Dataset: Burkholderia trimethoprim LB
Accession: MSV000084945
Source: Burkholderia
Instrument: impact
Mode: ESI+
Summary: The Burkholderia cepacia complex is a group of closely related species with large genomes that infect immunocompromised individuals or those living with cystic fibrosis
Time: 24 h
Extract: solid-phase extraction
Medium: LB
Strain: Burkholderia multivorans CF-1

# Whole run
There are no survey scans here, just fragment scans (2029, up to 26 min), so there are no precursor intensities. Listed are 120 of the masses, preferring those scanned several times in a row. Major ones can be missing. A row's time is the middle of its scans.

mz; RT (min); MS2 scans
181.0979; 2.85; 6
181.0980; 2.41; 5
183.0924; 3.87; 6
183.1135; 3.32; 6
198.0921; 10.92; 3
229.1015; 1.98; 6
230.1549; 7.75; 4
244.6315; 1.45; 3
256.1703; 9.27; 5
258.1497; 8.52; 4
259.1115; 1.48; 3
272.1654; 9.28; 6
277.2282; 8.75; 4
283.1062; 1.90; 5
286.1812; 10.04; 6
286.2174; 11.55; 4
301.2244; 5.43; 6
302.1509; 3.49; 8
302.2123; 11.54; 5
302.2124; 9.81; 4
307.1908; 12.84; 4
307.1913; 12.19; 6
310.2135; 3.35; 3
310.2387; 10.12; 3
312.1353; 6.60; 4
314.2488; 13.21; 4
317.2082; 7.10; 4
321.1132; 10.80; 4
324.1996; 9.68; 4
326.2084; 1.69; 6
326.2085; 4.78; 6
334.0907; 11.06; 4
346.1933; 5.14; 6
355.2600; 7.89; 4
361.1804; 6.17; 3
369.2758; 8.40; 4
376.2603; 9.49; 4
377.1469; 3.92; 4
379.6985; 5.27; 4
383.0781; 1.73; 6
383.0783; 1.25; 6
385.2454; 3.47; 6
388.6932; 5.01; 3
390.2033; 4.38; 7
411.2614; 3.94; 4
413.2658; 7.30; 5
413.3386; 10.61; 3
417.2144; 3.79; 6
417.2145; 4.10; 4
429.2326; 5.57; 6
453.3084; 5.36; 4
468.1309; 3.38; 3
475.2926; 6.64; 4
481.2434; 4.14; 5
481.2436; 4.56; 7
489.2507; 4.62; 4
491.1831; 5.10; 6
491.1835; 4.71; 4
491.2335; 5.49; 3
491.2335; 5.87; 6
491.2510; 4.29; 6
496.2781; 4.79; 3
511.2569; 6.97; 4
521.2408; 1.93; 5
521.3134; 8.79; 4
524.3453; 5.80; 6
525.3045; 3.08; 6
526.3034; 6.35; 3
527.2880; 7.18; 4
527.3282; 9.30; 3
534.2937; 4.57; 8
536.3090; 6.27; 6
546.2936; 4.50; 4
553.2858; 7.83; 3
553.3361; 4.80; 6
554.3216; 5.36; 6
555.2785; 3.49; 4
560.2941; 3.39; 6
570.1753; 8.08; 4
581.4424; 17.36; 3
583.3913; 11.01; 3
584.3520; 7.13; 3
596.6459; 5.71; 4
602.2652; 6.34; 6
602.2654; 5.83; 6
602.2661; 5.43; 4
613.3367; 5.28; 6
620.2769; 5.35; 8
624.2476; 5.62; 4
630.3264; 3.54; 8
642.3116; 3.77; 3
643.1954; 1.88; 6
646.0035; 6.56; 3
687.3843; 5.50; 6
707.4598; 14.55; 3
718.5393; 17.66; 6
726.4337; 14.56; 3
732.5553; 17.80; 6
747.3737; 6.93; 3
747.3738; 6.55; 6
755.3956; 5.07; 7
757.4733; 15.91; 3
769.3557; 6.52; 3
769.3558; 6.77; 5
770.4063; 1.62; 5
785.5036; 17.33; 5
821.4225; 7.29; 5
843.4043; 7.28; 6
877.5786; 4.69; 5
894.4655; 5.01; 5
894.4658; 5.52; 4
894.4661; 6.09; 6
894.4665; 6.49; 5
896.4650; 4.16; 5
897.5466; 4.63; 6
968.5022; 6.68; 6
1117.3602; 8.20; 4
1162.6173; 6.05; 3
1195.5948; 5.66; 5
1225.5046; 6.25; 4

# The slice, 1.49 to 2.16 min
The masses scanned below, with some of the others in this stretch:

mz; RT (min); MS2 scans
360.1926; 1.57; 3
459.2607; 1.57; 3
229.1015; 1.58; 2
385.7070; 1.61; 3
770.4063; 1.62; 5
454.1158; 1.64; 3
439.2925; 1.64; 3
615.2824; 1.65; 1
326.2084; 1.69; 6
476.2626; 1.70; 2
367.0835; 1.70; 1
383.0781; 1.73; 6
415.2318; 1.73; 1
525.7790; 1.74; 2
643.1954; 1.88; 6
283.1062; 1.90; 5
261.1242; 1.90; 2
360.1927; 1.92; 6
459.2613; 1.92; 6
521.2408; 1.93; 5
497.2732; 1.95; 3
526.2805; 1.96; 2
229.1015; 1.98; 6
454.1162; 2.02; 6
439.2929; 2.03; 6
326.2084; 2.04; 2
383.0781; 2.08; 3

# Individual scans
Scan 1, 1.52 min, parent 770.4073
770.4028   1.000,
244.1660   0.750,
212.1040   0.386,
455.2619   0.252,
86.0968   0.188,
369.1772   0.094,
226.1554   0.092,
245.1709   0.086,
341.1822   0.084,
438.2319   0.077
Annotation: Ion C33H56N9O12+, likely [M+H]+ of C33H55N9O12; structure open. Estimated probability 0.95.
Annotated peaks:
  86.0968 = C5H12N+
  212.1040 = C9H14N3O3+
  226.1554 = C11H20N3O2+
  244.1660 = C11H22N3O3+
  438.2319 = C15H32N7O8+
  770.4028 = C33H56N9O12+ precursor
Candidates for C33H55N9O12 [M+H]+, with the chance of each:
  CCC(C)C(NC(=O)C(CC(=O)O)NC(=O)C(N)CO)C(=O)N1CCCC1C(=O)NC(CC(N)=O)C(=O)N1CCCC1C(=O)NC(CCCCN)C(=O)O (in silico) (0.06)
  CC(C)CC(NC(=O)C(CC(=O)O)NC(=O)C(N)CO)C(=O)N1CCCC1C(=O)NC(CC(N)=O)C(=O)N1CCCC1C(=O)NC(CCCCN)C(=O)O (in silico) (0.04)
  none of these (0.90)

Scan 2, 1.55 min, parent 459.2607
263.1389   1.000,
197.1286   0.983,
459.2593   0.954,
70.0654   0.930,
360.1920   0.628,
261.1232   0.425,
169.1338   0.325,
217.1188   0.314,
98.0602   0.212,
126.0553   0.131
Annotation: Ion C24H35N4O5+, likely [M+H]+ of C24H34N4O5; structure open. Estimated probability 0.98.
Annotated peaks:
  70.0654 = C4H8N+
  98.0602 = C5H8NO+
  126.0553 = C6H8NO2+
  169.1338 = C9H17N2O+
  197.1286 = C10H17N2O2+
  217.1188 = C9H17N2O4+
  261.1232 = C14H17N2O3+
  263.1389 = C14H19N2O3+
  360.1920 = C19H26N3O4+
  459.2593 = C24H35N4O5+ precursor
Candidates for C24H34N4O5 [M+H]+, with the chance of each:
  CC(C)C(N)C(=O)N1CCCC1C(=O)N1CCCC1C(=O)NC(Cc1ccccc1)C(=O)O (in silico) (0.22)
  none of these (0.78)

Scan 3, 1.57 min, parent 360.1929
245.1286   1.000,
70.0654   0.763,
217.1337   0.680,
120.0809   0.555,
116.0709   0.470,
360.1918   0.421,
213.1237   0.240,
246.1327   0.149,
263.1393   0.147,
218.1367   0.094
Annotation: Composition C19H26N3O4+; not identified further. Estimated probability 1.00.
Annotated peaks:
  70.0654 = C4H8N+
  116.0709 = C5H10NO2+
  120.0809 = C8H10N+
  213.1237 = C10H17N2O3+
  217.1337 = C13H17N2O+
  245.1286 = C14H17N2O2+
  263.1393 = C14H19N2O3+
  360.1918 = C19H26N3O4+ precursor

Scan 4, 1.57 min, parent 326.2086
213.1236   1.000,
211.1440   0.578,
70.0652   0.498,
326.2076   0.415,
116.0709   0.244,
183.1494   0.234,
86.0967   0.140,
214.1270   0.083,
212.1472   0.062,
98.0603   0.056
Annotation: Composition C16H28N3O4+; not identified further. Estimated probability 1.00. Class: Polypeptides.
Annotated peaks:
  70.0652 = C4H8N+
  86.0967 = C5H12N+
  98.0603 = C5H8NO+
  116.0709 = C5H10NO2+
  183.1494 = C10H19N2O+
  211.1440 = C11H19N2O2+
  213.1236 = C10H17N2O3+
  326.2076 = C16H28N3O4+ precursor

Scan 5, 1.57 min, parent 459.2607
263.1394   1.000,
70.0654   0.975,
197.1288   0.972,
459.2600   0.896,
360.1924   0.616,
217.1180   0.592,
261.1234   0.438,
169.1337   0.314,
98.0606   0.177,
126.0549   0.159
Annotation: Ion C24H35N4O5+, likely [M+H]+ of C24H34N4O5; structure open. Estimated probability 0.97.
Annotated peaks:
  70.0654 = C4H8N+
  98.0606 = C5H8NO+
  126.0549 = C6H8NO2+
  169.1337 = C9H17N2O+
  197.1288 = C10H17N2O2+
  217.1180 = C9H17N2O4+
  261.1234 = C14H17N2O3+
  263.1394 = C14H19N2O3+
  360.1924 = C19H26N3O4+
  459.2600 = C24H35N4O5+ precursor
Candidates for C24H34N4O5 [M+H]+, with the chance of each:
  CC(C)C(N)C(=O)N1CCCC1C(=O)N1CCCC1C(=O)NC(Cc1ccccc1)C(=O)O (in silico) (0.22)
  none of these (0.78)

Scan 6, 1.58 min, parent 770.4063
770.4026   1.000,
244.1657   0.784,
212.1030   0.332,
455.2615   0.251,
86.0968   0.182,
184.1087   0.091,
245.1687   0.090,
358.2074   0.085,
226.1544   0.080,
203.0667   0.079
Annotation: Ion C33H56N9O12+, likely [M+H]+ of C33H55N9O12; structure open. Estimated probability 0.95. Class: Peptidomimetics.
Annotated peaks:
  86.0968 = C5H12N+
  184.1087 = C8H14N3O2+
  203.0667 = C7H11N2O5+
  212.1030 = C9H14N3O3+
  226.1544 = C9H18N6O+•
  244.1657 = C11H22N3O3+
  358.2074 = C14H32NO9+
  770.4026 = C33H56N9O12+ precursor
Candidates for C33H55N9O12 [M+H]+, with the chance of each:
  CCC(C)C(NC(=O)C(CC(=O)O)NC(=O)C(N)CO)C(=O)N1CCCC1C(=O)NC(CC(N)=O)C(=O)N1CCCC1C(=O)NC(CCCCN)C(=O)O (in silico) (0.06)
  CC(C)CC(NC(=O)C(CC(=O)O)NC(=O)C(N)CO)C(=O)N1CCCC1C(=O)NC(CC(N)=O)C(=O)N1CCCC1C(=O)NC(CCCCN)C(=O)O (in silico) (0.04)
  none of these (0.90)

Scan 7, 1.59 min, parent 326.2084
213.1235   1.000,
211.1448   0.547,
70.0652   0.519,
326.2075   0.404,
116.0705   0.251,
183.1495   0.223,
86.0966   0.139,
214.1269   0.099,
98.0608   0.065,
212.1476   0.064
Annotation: Composition C16H28N3O4+; not identified further. Estimated probability 1.00.
Annotated peaks:
  70.0652 = C4H8N+
  86.0966 = C5H12N+
  98.0608 = C5H8NO+
  116.0705 = C5H10NO2+
  183.1495 = C10H19N2O+
  211.1448 = C11H19N2O2+
  213.1235 = C10H17N2O3+
  326.2075 = C16H28N3O4+ precursor

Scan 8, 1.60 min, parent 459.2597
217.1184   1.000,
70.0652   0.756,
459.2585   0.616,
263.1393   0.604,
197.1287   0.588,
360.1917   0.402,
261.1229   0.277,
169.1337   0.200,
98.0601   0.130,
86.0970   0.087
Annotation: Ion C24H35N4O5+, likely [M+H]+ of C24H34N4O5; structure open. Estimated probability 0.94. Class: Polypeptides.
Annotated peaks:
  70.0652 = C4H8N+
  86.0970 = C5H12N+
  98.0601 = C5H8NO+
  169.1337 = C9H17N2O+
  197.1287 = C10H17N2O2+
  217.1184 = C9H17N2O4+
  263.1393 = C14H19N2O3+
  360.1917 = C19H26N3O4+
  459.2585 = C24H35N4O5+ precursor
Candidates for C24H34N4O5 [M+H]+, with the chance of each:
  CC(C)C(N)C(=O)N1CCCC1C(=O)N1CCCC1C(=O)NC(Cc1ccccc1)C(=O)O (in silico) (0.22)
  none of these (0.78)

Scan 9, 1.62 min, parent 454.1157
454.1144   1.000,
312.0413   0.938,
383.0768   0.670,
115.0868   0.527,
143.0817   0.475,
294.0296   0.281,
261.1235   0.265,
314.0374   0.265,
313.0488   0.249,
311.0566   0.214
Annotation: Ion C17H26Cl2N3O7+, likely [M+H]+ of C17H25Cl2N3O7; structure open. Estimated probability 0.97.
Annotated peaks:
  115.0868 = C5H11N2O+
  143.0817 = C6H11N2O2+
  261.1235 = C14H17N2O3+
  294.0296 = C11H14Cl2NO4+
  311.0566 = C11H17Cl2N2O4+
  312.0413 = C11H16Cl2NO5+
  313.0488 = C14H14ClO6+
  383.0768 = C14H21Cl2N2O6+
  454.1144 = C17H26Cl2N3O7+ precursor
Candidates for C17H25Cl2N3O7 [M+H]+, with the chance of each:
  CC(N)C(=O)CC(NC1C2C(C(=O)CC(O)C2O)C(=O)OC1(C)C(Cl)Cl)C(N)=O (0.11)
  CC(N)C(=O)NC(C)C(=O)NC1C2C(=C(O)OC1(C)C(Cl)Cl)C(=O)CC(O)C2O (in silico) (0.10)
  none of these (0.79)

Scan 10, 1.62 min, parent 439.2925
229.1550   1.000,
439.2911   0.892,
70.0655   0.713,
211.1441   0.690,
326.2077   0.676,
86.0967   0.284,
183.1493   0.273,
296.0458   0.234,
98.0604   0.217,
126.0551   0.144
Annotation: Ion C22H39N4O5+, likely [M+H]+ of C22H38N4O5; structure open. Estimated probability 1.00. Class: Polypeptides.
Annotated peaks:
  70.0655 = C4H8N+
  86.0967 = C5H12N+
  98.0604 = C5H8NO+
  126.0551 = C6H8NO2+
  183.1493 = C10H19N2O+
  211.1441 = C11H19N2O2+
  229.1550 = C11H21N2O3+
  326.2077 = C16H28N3O4+
  439.2911 = C22H39N4O5+ precursor
Candidates for C22H38N4O5 [M+H]+, with the chance of each:
  CCC(C)C(N)C(=O)N1CCCC1C(=O)N1CCCC1C(=O)NC(C(=O)O)C(C)CC (in silico) (0.04)
  CC(C)CC(N)C(=O)N1CCCC1C(=O)N1CCCC1C(=O)NC(CC(C)C)C(=O)O (0.04)
  CCC(C)C(NC(=O)C1CCCN1C(=O)C1CCCN1C(=O)C(N)CC(C)C)C(=O)O (in silico) (0.03)
  none of these (0.89)

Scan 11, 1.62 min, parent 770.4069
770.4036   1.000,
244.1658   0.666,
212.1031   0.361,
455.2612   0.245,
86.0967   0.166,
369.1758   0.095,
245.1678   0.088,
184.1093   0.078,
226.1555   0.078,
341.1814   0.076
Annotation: Ion C33H56N9O12+, likely [M+H]+ of C33H55N9O12; structure open. Estimated probability 0.95.
Annotated peaks:
  86.0967 = C5H12N+
  184.1093 = C8H14N3O2+
  212.1031 = C9H14N3O3+
  226.1555 = C11H20N3O2+
  244.1658 = C11H22N3O3+
  341.1814 = C14H29O9+
  369.1758 = C15H29O10+
  770.4036 = C33H56N9O12+ precursor
Candidates for C33H55N9O12 [M+H]+, with the chance of each:
  CCC(C)C(NC(=O)C(CC(=O)O)NC(=O)C(N)CO)C(=O)N1CCCC1C(=O)NC(CC(N)=O)C(=O)N1CCCC1C(=O)NC(CCCCN)C(=O)O (in silico) (0.06)
  CC(C)CC(NC(=O)C(CC(=O)O)NC(=O)C(N)CO)C(=O)N1CCCC1C(=O)NC(CC(N)=O)C(=O)N1CCCC1C(=O)NC(CCCCN)C(=O)O (in silico) (0.04)
  none of these (0.90)

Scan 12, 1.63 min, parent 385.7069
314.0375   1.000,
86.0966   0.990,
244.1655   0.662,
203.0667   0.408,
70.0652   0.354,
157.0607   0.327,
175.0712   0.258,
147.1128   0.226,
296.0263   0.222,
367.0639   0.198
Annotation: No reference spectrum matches. No formula scored well. Low-mass fragments fit 157.0607 C6H9N2O3+, 147.1128 C6H15N2O2+, 86.0966 C5H12N+, 70.0652 C4H8N+.

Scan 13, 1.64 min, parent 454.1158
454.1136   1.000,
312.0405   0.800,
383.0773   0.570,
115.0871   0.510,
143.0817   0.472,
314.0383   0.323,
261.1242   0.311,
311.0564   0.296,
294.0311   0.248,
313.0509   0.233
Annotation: Ion C17H26Cl2N3O7+, likely [M+H]+ of C17H25Cl2N3O7; structure open. Estimated probability 0.97.
Annotated peaks:
  115.0871 = C5H11N2O+
  143.0817 = C6H11N2O2+
  261.1242 = C14H17N2O3+
  294.0311 = C11H14Cl2NO4+
  311.0564 = C11H17Cl2N2O4+
  312.0405 = C11H16Cl2NO5+
  313.0509 = C14H15Cl2N2O2+
  383.0773 = C14H21Cl2N2O6+
  454.1136 = C17H26Cl2N3O7+ precursor
Candidates for C17H25Cl2N3O7 [M+H]+, with the chance of each:
  CC(N)C(=O)CC(NC1C2C(C(=O)CC(O)C2O)C(=O)OC1(C)C(Cl)Cl)C(N)=O (0.11)
  CC(N)C(=O)NC(C)C(=O)NC1C2C(=C(O)OC1(C)C(Cl)Cl)C(=O)CC(O)C2O (in silico) (0.10)
  none of these (0.79)

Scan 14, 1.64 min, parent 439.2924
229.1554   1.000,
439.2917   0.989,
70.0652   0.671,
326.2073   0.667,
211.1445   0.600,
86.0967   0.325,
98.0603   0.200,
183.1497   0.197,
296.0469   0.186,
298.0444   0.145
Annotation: Ion C22H39N4O5+, likely [M+H]+ of C22H38N4O5; structure open. Estimated probability 1.00.
Annotated peaks:
  70.0652 = C4H8N+
  86.0967 = C5H12N+
  98.0603 = C5H8NO+
  183.1497 = C10H19N2O+
  211.1445 = C11H19N2O2+
  229.1554 = C11H21N2O3+
  326.2073 = C16H28N3O4+
  439.2917 = C22H39N4O5+ precursor
Candidates for C22H38N4O5 [M+H]+, with the chance of each:
  CCC(C)C(N)C(=O)N1CCCC1C(=O)N1CCCC1C(=O)NC(C(=O)O)C(C)CC (in silico) (0.04)
  CC(C)CC(N)C(=O)N1CCCC1C(=O)N1CCCC1C(=O)NC(CC(C)C)C(=O)O (0.04)
  CCC(C)C(NC(=O)C1CCCN1C(=O)C1CCCN1C(=O)C(N)CC(C)C)C(=O)O (in silico) (0.03)
  none of these (0.89)

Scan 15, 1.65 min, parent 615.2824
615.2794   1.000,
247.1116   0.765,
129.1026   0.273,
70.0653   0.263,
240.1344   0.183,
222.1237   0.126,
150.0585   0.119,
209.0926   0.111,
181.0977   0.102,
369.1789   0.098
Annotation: Ion C26H43N6O9S+, likely [M+H]+ of C26H42N6O9S; structure open. Estimated probability 0.96.
Annotated peaks:
  70.0653 = C4H8N+
  129.1026 = C6H13N2O+
  150.0585 = C5H12NO2S+
  181.0977 = C9H13N2O2+
  209.0926 = C10H13N2O3+
  222.1237 = C11H16N3O2+
  240.1344 = C11H18N3O3+
  615.2794 = C26H43N6O9S+ precursor
Candidates for C26H42N6O9S [M+H]+, with the chance of each:
  CSCCC(NC(=O)C1CCCN1C(=O)C(CCC(=O)O)NC(=O)C(CCCCN)NC(=O)C1CCC(=O)N1)C(=O)O (in silico) (0.21)
  none of these (0.79)

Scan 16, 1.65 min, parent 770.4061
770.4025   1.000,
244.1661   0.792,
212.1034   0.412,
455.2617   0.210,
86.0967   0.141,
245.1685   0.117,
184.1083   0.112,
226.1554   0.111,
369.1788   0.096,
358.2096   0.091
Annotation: Ion C33H56N9O12+, likely [M+H]+ of C33H55N9O12; structure open. Estimated probability 0.95.
Annotated peaks:
  86.0967 = C5H12N+
  184.1083 = C8H14N3O2+
  212.1034 = C9H14N3O3+
  226.1554 = C11H20N3O2+
  244.1661 = C11H22N3O3+
  770.4025 = C33H56N9O12+ precursor
Candidates for C33H55N9O12 [M+H]+, with the chance of each:
  CCC(C)C(NC(=O)C(CC(=O)O)NC(=O)C(N)CO)C(=O)N1CCCC1C(=O)NC(CC(N)=O)C(=O)N1CCCC1C(=O)NC(CCCCN)C(=O)O (in silico) (0.06)
  CC(C)CC(NC(=O)C(CC(=O)O)NC(=O)C(N)CO)C(=O)N1CCCC1C(=O)NC(CC(N)=O)C(=O)N1CCCC1C(=O)NC(CCCCN)C(=O)O (in silico) (0.04)
  none of these (0.90)

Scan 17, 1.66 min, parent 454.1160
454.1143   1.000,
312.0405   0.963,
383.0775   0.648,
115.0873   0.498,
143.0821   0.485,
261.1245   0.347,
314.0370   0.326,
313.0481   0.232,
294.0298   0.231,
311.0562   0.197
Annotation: Ion C17H26Cl2N3O7+, likely [M+H]+ of C17H25Cl2N3O7; structure open. Estimated probability 0.97.
Annotated peaks:
  115.0873 = C5H11N2O+
  143.0821 = C6H11N2O2+
  261.1245 = C14H17N2O3+
  294.0298 = C11H14Cl2NO4+
  311.0562 = C11H17Cl2N2O4+
  312.0405 = C11H16Cl2NO5+
  313.0481 = C14H14ClO6+
  383.0775 = C14H21Cl2N2O6+
  454.1143 = C17H26Cl2N3O7+ precursor
Candidates for C17H25Cl2N3O7 [M+H]+, with the chance of each:
  CC(N)C(=O)CC(NC1C2C(C(=O)CC(O)C2O)C(=O)OC1(C)C(Cl)Cl)C(N)=O (0.11)
  CC(N)C(=O)NC(C)C(=O)NC1C2C(=C(O)OC1(C)C(Cl)Cl)C(=O)CC(O)C2O (in silico) (0.10)
  none of these (0.79)

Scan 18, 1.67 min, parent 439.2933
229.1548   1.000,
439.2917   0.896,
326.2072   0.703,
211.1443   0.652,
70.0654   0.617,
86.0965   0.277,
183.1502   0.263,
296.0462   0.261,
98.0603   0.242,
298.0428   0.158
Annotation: Ion C22H39N4O5+, likely [M+H]+ of C22H38N4O5; structure open. Estimated probability 1.00.
Annotated peaks:
  70.0654 = C4H8N+
  86.0965 = C5H12N+
  98.0603 = C5H8NO+
  183.1502 = C10H19N2O+
  211.1443 = C11H19N2O2+
  229.1548 = C11H21N2O3+
  326.2072 = C16H28N3O4+
  439.2917 = C22H39N4O5+ precursor
Candidates for C22H38N4O5 [M+H]+, with the chance of each:
  CCC(C)C(N)C(=O)N1CCCC1C(=O)N1CCCC1C(=O)NC(C(=O)O)C(C)CC (in silico) (0.04)
  CC(C)CC(N)C(=O)N1CCCC1C(=O)N1CCCC1C(=O)NC(CC(C)C)C(=O)O (0.04)
  CCC(C)C(NC(=O)C1CCCN1C(=O)C1CCCN1C(=O)C(N)CC(C)C)C(=O)O (in silico) (0.03)
  none of these (0.89)

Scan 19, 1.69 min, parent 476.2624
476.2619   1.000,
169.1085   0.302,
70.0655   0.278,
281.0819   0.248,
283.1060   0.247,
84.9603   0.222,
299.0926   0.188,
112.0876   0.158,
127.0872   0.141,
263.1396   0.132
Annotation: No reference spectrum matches. No formula scored well. Low-mass fragments fit 169.1085 C7H13N4O+, 127.0872 C6H11N2O+, 112.0876 C5H10N3+, 70.0655 C4H8N+.

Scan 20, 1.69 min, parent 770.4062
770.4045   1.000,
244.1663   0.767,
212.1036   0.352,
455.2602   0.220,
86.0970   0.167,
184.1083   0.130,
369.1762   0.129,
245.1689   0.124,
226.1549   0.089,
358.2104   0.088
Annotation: Ion C33H56N9O12+, likely [M+H]+ of C33H55N9O12; structure open. Estimated probability 0.95.
Annotated peaks:
  86.0970 = C5H12N+
  184.1083 = C8H14N3O2+
  212.1036 = C9H14N3O3+
  226.1549 = C11H20N3O2+
  244.1663 = C11H22N3O3+
  369.1762 = C15H29O10+
  770.4045 = C33H56N9O12+ precursor
Candidates for C33H55N9O12 [M+H]+, with the chance of each:
  CCC(C)C(NC(=O)C(CC(=O)O)NC(=O)C(N)CO)C(=O)N1CCCC1C(=O)NC(CC(N)=O)C(=O)N1CCCC1C(=O)NC(CCCCN)C(=O)O (in silico) (0.06)
  CC(C)CC(NC(=O)C(CC(=O)O)NC(=O)C(N)CO)C(=O)N1CCCC1C(=O)NC(CC(N)=O)C(=O)N1CCCC1C(=O)NC(CCCCN)C(=O)O (in silico) (0.04)
  none of these (0.90)

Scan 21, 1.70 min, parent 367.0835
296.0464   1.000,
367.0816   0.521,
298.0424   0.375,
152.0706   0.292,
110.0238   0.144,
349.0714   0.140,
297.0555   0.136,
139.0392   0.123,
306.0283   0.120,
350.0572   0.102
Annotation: Ion C14H21Cl2N2O5+, likely [M+H]+ of C14H20Cl2N2O5; structure open. Estimated probability 0.96.
Annotated peaks:
  110.0238 = C5H4NO2+
  139.0392 = C7H7O3+
  152.0706 = C8H10NO2+
  296.0464 = C11H16Cl2NO4+
  349.0714 = C14H19Cl2N2O4+
  350.0572 = C14H18Cl2NO5+
  367.0816 = C14H21Cl2N2O5+ precursor
Candidates for C14H20Cl2N2O5 [M+H]+, with the chance of each:
  CC(N)C(=O)NC1C2CC(O)CC(O)=C2C(=O)OC1(C)C(Cl)Cl (0.47)
  CC(N)C(=O)NC1C2C(=C(O)CCC2O)C(=O)OC1(C)C(Cl)Cl (0.18)
  none of these (0.35)

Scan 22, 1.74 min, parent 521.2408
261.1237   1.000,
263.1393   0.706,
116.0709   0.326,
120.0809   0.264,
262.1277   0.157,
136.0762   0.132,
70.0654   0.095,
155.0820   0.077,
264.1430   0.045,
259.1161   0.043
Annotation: Composition C28H33N4O6+; not identified further. Estimated probability 0.99. Class: Carboxylic acids and derivatives.
Annotated peaks:
  70.0654 = C4H8N+
  116.0709 = C5H10NO2+
  120.0809 = C8H10N+
  136.0762 = C8H10NO+
  155.0820 = C7H11N2O2+
  261.1237 = C14H17N2O3+
  263.1393 = C14H19N2O3+

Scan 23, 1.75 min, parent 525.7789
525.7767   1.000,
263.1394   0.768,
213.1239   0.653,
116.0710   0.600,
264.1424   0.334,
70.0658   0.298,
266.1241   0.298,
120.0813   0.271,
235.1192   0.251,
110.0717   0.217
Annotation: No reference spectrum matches. No formula scored well. Low-mass fragments fit 120.0813 C8H10N+, 116.0710 C5H10NO2+, 110.0717 C5H8N3+, 70.0658 C4H8N+.

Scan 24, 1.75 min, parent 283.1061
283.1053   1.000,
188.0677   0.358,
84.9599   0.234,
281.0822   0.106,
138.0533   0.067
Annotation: [M+Na]+ of C14H16N2O3: cyclo(tyrosyl-prolyl), O=C1NC(Cc2ccc(O)cc2)C(=O)N2CCCC12, or an isomer much like it. This ion alone may not settle the call. Estimated probability 0.91.
Annotated peaks:
  138.0533 = C5H9NNaO2+
  188.0677 = C9H11NNaO2+
  283.1053 = C14H16N2NaO3+ precursor

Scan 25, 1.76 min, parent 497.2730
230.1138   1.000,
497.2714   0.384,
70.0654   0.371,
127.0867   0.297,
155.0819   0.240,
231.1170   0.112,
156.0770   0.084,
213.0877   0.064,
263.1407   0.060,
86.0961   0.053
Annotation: Tentatively CCC(C)C(NC(=O)C1CCCN1C(=O)CN)C(=O)N1CCCC1C(=O)NC(CC(N)=O)C(=O)O or a related isomer (C22H36N6O7, [M+H]+). Estimated probability 0.52.
Annotated peaks:
  70.0654 = C4H8N+
  86.0961 = C5H12N+
  127.0867 = C6H11N2O+
  155.0819 = C7H11N2O2+
  156.0770 = C6H10N3O2+
  213.0877 = C9H13N2O4+
  230.1138 = C9H16N3O4+
  497.2714 = C22H37N6O7+ precursor
Candidates for C22H36N6O7 [M+H]+, with the chance of each:
  CCC(C)C(NC(=O)C1CCCN1C(=O)CN)C(=O)N1CCCC1C(=O)NC(CC(N)=O)C(=O)O (0.20)
  CC(C)CC(NC(=O)C1CCCN1C(=O)CN)C(=O)N1CCCC1C(=O)NC(CC(N)=O)C(=O)O (in silico) (0.06)
  none of these (0.74)

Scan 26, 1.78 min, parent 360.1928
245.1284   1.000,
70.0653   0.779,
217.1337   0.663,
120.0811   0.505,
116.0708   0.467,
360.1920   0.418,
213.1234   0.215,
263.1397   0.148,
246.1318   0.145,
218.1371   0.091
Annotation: Composition C19H26N3O4+; not identified further. May be an in-source fragment. Estimated probability 1.00.
Annotated peaks:
  70.0653 = C4H8N+
  116.0708 = C5H10NO2+
  120.0811 = C8H10N+
  213.1234 = C10H17N2O3+
  217.1337 = C13H17N2O+
  245.1284 = C14H17N2O2+
  263.1397 = C14H19N2O3+
  360.1920 = C19H26N3O4+ precursor

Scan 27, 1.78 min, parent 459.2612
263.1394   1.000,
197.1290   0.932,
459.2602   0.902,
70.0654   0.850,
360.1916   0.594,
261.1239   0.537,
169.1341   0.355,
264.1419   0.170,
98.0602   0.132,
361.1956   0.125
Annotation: Ion C24H35N4O5+, likely [M+H]+ of C24H34N4O5; structure open. Estimated probability 0.98. Class: Polypeptides.
Annotated peaks:
  70.0654 = C4H8N+
  98.0602 = C5H8NO+
  169.1341 = C9H17N2O+
  197.1290 = C10H17N2O2+
  261.1239 = C14H17N2O3+
  263.1394 = C14H19N2O3+
  360.1916 = C19H26N3O4+
  459.2602 = C24H35N4O5+ precursor
Candidates for C24H34N4O5 [M+H]+, with the chance of each:
  CC(C)C(N)C(=O)N1CCCC1C(=O)N1CCCC1C(=O)NC(Cc1ccccc1)C(=O)O (in silico) (0.22)
  none of these (0.78)

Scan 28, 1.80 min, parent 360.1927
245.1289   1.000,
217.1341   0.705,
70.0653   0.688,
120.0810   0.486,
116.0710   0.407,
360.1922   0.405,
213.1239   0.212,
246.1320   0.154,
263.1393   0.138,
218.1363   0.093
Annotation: Composition C19H26N3O4+; not identified further. May be an in-source fragment. Estimated probability 1.00.
Annotated peaks:
  70.0653 = C4H8N+
  116.0710 = C5H10NO2+
  120.0810 = C8H10N+
  213.1239 = C10H17N2O3+
  217.1341 = C13H17N2O+
  245.1289 = C14H17N2O2+
  263.1393 = C14H19N2O3+
  360.1922 = C19H26N3O4+ precursor

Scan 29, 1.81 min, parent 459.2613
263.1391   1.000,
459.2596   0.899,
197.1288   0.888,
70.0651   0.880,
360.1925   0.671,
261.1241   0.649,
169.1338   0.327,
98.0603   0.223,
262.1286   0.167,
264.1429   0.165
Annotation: Ion C24H35N4O5+, likely [M+H]+ of C24H34N4O5; structure open. Estimated probability 0.97. Class: Polypeptides.
Annotated peaks:
  70.0651 = C4H8N+
  98.0603 = C5H8NO+
  169.1338 = C9H17N2O+
  197.1288 = C10H17N2O2+
  261.1241 = C14H17N2O3+
  263.1391 = C14H19N2O3+
  360.1925 = C19H26N3O4+
  459.2596 = C24H35N4O5+ precursor
Candidates for C24H34N4O5 [M+H]+, with the chance of each:
  CC(C)C(N)C(=O)N1CCCC1C(=O)N1CCCC1C(=O)NC(Cc1ccccc1)C(=O)O (in silico) (0.22)
  none of these (0.78)

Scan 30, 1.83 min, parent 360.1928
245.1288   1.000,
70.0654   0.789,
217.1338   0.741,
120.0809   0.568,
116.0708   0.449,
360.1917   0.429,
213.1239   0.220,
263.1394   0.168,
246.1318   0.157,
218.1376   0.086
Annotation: Composition C19H26N3O4+; not identified further. May be an in-source fragment. Estimated probability 1.00.
Annotated peaks:
  70.0654 = C4H8N+
  116.0708 = C5H10NO2+
  120.0809 = C8H10N+
  213.1239 = C10H17N2O3+
  217.1338 = C13H17N2O+
  245.1288 = C14H17N2O2+
  263.1394 = C14H19N2O3+
  360.1917 = C19H26N3O4+ precursor

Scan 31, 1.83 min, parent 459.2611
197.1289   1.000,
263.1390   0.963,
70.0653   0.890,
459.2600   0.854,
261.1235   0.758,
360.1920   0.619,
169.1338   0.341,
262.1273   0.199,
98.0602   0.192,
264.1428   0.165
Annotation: Ion C24H35N4O5+, likely [M+H]+ of C24H34N4O5; structure open. Estimated probability 0.98. Class: Polypeptides.
Annotated peaks:
  70.0653 = C4H8N+
  98.0602 = C5H8NO+
  169.1338 = C9H17N2O+
  197.1289 = C10H17N2O2+
  261.1235 = C14H17N2O3+
  263.1390 = C14H19N2O3+
  360.1920 = C19H26N3O4+
  459.2600 = C24H35N4O5+ precursor
Candidates for C24H34N4O5 [M+H]+, with the chance of each:
  CC(C)C(N)C(=O)N1CCCC1C(=O)N1CCCC1C(=O)NC(Cc1ccccc1)C(=O)O (in silico) (0.19)
  none of these (0.81)

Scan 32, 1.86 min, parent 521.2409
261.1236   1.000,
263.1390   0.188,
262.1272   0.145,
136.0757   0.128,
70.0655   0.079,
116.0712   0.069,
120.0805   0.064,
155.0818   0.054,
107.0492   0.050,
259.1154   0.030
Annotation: Elutes with scan 24, and together they fit one molecule, C14H16N2O3, as [M+Na]+ there and [2M+H]+ here. That would make the ion C28H33N4O6+.
Annotated peaks:
  70.0655 = C4H8N+
  107.0492 = C7H7O+
  116.0712 = C5H10NO2+
  120.0805 = C8H10N+
  136.0757 = C8H10NO+
  155.0818 = C7H11N2O2+
  261.1236 = C14H17N2O3+
  263.1390 = C14H19N2O3+

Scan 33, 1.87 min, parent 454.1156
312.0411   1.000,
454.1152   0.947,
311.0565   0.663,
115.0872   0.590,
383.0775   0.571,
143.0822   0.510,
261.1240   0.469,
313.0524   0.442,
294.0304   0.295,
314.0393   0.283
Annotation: Ion C17H26Cl2N3O7+, likely [M+H]+ of C17H25Cl2N3O7; structure open. Estimated probability 0.98.
Annotated peaks:
  115.0872 = C5H11N2O+
  143.0822 = C6H11N2O2+
  261.1240 = C14H17N2O3+
  294.0304 = C11H14Cl2NO4+
  311.0565 = C11H17Cl2N2O4+
  312.0411 = C11H16Cl2NO5+
  383.0775 = C14H21Cl2N2O6+
  454.1152 = C17H26Cl2N3O7+ precursor
Candidates for C17H25Cl2N3O7 [M+H]+, with the chance of each:
  CC(N)C(=O)CC(NC1C2C(C(=O)CC(O)C2O)C(=O)OC1(C)C(Cl)Cl)C(N)=O (0.11)
  CC(N)C(=O)NC(C)C(=O)NC1C2C(=C(O)OC1(C)C(Cl)Cl)C(=O)CC(O)C2O (in silico) (0.10)
  none of these (0.79)

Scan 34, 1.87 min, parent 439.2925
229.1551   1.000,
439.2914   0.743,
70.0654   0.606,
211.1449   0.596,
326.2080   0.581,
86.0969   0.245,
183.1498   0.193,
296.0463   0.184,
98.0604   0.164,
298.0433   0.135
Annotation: Ion C22H39N4O5+, likely [M+H]+ of C22H38N4O5; structure open. Estimated probability 1.00.
Annotated peaks:
  70.0654 = C4H8N+
  86.0969 = C5H12N+
  98.0604 = C5H8NO+
  183.1498 = C10H19N2O+
  211.1449 = C11H19N2O2+
  229.1551 = C11H21N2O3+
  326.2080 = C16H28N3O4+
  439.2914 = C22H39N4O5+ precursor
Candidates for C22H38N4O5 [M+H]+, with the chance of each:
  CCC(C)C(N)C(=O)N1CCCC1C(=O)N1CCCC1C(=O)NC(C(=O)O)C(C)CC (in silico) (0.04)
  CC(C)CC(N)C(=O)N1CCCC1C(=O)N1CCCC1C(=O)NC(CC(C)C)C(=O)O (0.04)
  CCC(C)C(NC(=O)C1CCCN1C(=O)C1CCCN1C(=O)C(N)CC(C)C)C(=O)O (in silico) (0.03)
  none of these (0.89)

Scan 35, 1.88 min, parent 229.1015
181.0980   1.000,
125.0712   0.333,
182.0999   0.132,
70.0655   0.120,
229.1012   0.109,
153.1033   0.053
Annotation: Tentatively cyclo(methionylpropyl), CSCCC1NC(=O)C2CCCN2C1=O or a related isomer (C10H16N2O2S, [M+H]+). Estimated probability 0.60.
Annotated peaks:
  70.0655 = C4H8N+
  125.0712 = C6H9N2O+
  153.1033 = C8H13N2O+
  181.0980 = C9H13N2O2+
  229.1012 = C10H17N2O2S+ precursor

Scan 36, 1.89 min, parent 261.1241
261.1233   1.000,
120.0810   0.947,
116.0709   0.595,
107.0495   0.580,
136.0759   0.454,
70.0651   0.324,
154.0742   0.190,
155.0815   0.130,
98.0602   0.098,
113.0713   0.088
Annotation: Comes out with scan 24, and the two masses fit one molecule, C14H16N2O3, as [M+Na]+ there and [M+H]+ here. [M+H]+ of C14H16N2O3; probably cyclo(tyrosyl-prolyl), O=C1NC(Cc2ccc(O)cc2)C(=O)N2CCCC12 or a near isomer. Estimated probability 0.87.
Annotated peaks:
  70.0651 = C4H8N+
  98.0602 = C5H8NO+
  107.0495 = C7H7O+
  113.0713 = C5H9N2O+
  116.0709 = C5H10NO2+
  120.0810 = C8H10N+
  136.0759 = C8H10NO+
  154.0742 = C7H10N2O2+•
  155.0815 = C7H11N2O2+

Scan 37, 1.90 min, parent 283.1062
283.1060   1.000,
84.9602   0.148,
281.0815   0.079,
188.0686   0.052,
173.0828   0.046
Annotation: Composition C14H16N2NaO3+; not identified further. This ion alone may not settle the call.

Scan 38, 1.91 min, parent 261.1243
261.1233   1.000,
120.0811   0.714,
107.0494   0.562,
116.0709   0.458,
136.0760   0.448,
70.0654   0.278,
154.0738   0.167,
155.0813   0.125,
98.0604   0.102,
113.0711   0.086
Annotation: Comes out with scan 24, and the two masses fit one molecule, C14H16N2O3, as [M+Na]+ there and [M+H]+ here. That would make the ion C14H17N2O3+.
Annotated peaks:
  70.0654 = C4H8N+
  98.0604 = C5H8NO+
  107.0494 = C7H7O+
  113.0711 = C5H9N2O+
  116.0709 = C5H10NO2+
  120.0811 = C8H10N+
  136.0760 = C8H10NO+
  154.0738 = C7H10N2O2+•
  155.0813 = C7H11N2O2+

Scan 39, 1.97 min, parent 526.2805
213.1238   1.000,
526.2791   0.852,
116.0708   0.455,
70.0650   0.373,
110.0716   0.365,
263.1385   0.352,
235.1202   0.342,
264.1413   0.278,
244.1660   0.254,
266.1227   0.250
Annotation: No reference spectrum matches. No formula scored well. Low-mass fragments fit 116.0708 C5H10NO2+, 110.0716 C5H8N3+, 70.0650 C4H8N+.

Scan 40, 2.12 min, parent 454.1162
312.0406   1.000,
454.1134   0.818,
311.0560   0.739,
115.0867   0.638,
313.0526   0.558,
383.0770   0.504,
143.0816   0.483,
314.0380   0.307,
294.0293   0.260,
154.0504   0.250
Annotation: Ion C17H26Cl2N3O7+, likely [M+H]+ of C17H25Cl2N3O7; structure open. Estimated probability 0.98.
Annotated peaks:
  115.0867 = C5H11N2O+
  143.0816 = C6H11N2O2+
  154.0504 = C7H8NO3+
  294.0293 = C11H14Cl2NO4+
  311.0560 = C11H17Cl2N2O4+
  312.0406 = C11H16Cl2NO5+
  383.0770 = C14H21Cl2N2O6+
  454.1134 = C17H26Cl2N3O7+ precursor
Candidates for C17H25Cl2N3O7 [M+H]+, with the chance of each:
  CC(N)C(=O)CC(NC1C2C(C(=O)CC(O)C2O)C(=O)OC1(C)C(Cl)Cl)C(N)=O (0.11)
  CC(N)C(=O)NC(C)C(=O)NC1C2C(=C(O)OC1(C)C(Cl)Cl)C(=O)CC(O)C2O (in silico) (0.10)
  none of these (0.79)

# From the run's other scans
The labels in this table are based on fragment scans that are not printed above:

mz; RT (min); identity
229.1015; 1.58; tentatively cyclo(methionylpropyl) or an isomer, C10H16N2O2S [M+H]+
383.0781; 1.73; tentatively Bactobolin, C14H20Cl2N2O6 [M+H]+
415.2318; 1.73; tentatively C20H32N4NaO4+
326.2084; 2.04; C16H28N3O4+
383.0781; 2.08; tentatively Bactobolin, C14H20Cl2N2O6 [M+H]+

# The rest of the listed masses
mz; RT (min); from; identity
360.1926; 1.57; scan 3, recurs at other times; C19H26N3O4+ (perhaps background, or a peak's tail)
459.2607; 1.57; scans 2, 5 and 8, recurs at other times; probably C24H34N4O5 [M+H]+ (perhaps background, or a peak's tail)
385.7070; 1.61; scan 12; unknown
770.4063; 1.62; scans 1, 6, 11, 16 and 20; probably C33H55N9O12 [M+H]+
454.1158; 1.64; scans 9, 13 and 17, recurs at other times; probably C17H25Cl2N3O7 [M+H]+ (perhaps background, or a peak's tail)
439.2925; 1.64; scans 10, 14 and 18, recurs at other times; probably C22H38N4O5 [M+H]+ (perhaps background, or a peak's tail)
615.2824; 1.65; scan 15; probably C26H42N6O9S [M+H]+
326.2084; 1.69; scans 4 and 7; C16H28N3O4+
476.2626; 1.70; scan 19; unknown
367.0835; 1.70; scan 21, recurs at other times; probably C14H20Cl2N2O5 [M+H]+ (perhaps background, or a peak's tail)
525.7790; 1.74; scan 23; unknown
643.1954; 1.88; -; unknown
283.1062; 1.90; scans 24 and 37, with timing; probably [M+Na]+ of the molecule that gives 261.1242 (likely cyclo(tyrosyl-prolyl) or an isomer)
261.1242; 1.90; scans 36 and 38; likely cyclo(tyrosyl-prolyl) or an isomer, C14H16N2O3 [M+H]+
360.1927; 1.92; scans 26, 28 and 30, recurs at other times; C19H26N3O4+ (perhaps background, or a peak's tail)
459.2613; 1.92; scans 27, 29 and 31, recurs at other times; probably C24H34N4O5 [M+H]+ (perhaps background, or a peak's tail)
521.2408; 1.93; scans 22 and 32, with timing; probably [2M+H]+ of the molecule that gives 261.1242 (likely cyclo(tyrosyl-prolyl) or an isomer)
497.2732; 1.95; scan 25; tentatively CCC(C)C(NC(=O)C1CCCN1C(=O)CN)C(=O)N1CCCC1C(=O)NC(CC(N)=O)C(=O)O or an isomer, C22H36N6O7 [M+H]+
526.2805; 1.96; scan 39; unknown
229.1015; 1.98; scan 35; tentatively cyclo(methionylpropyl) or an isomer, C10H16N2O2S [M+H]+
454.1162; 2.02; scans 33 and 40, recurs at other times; probably C17H25Cl2N3O7 [M+H]+ (perhaps background, or a peak's tail)
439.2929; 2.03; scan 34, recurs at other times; probably C22H38N4O5 [M+H]+ (perhaps background, or a peak's tail)

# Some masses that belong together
- At 1.90 min, 3 masses probably come from one molecule, likely cyclo(tyrosyl-prolyl) or an isomer (C14H16N2O3): 261.1242 [M+H]+, 283.1062 [M+Na]+ and 521.2408 [2M+H]+.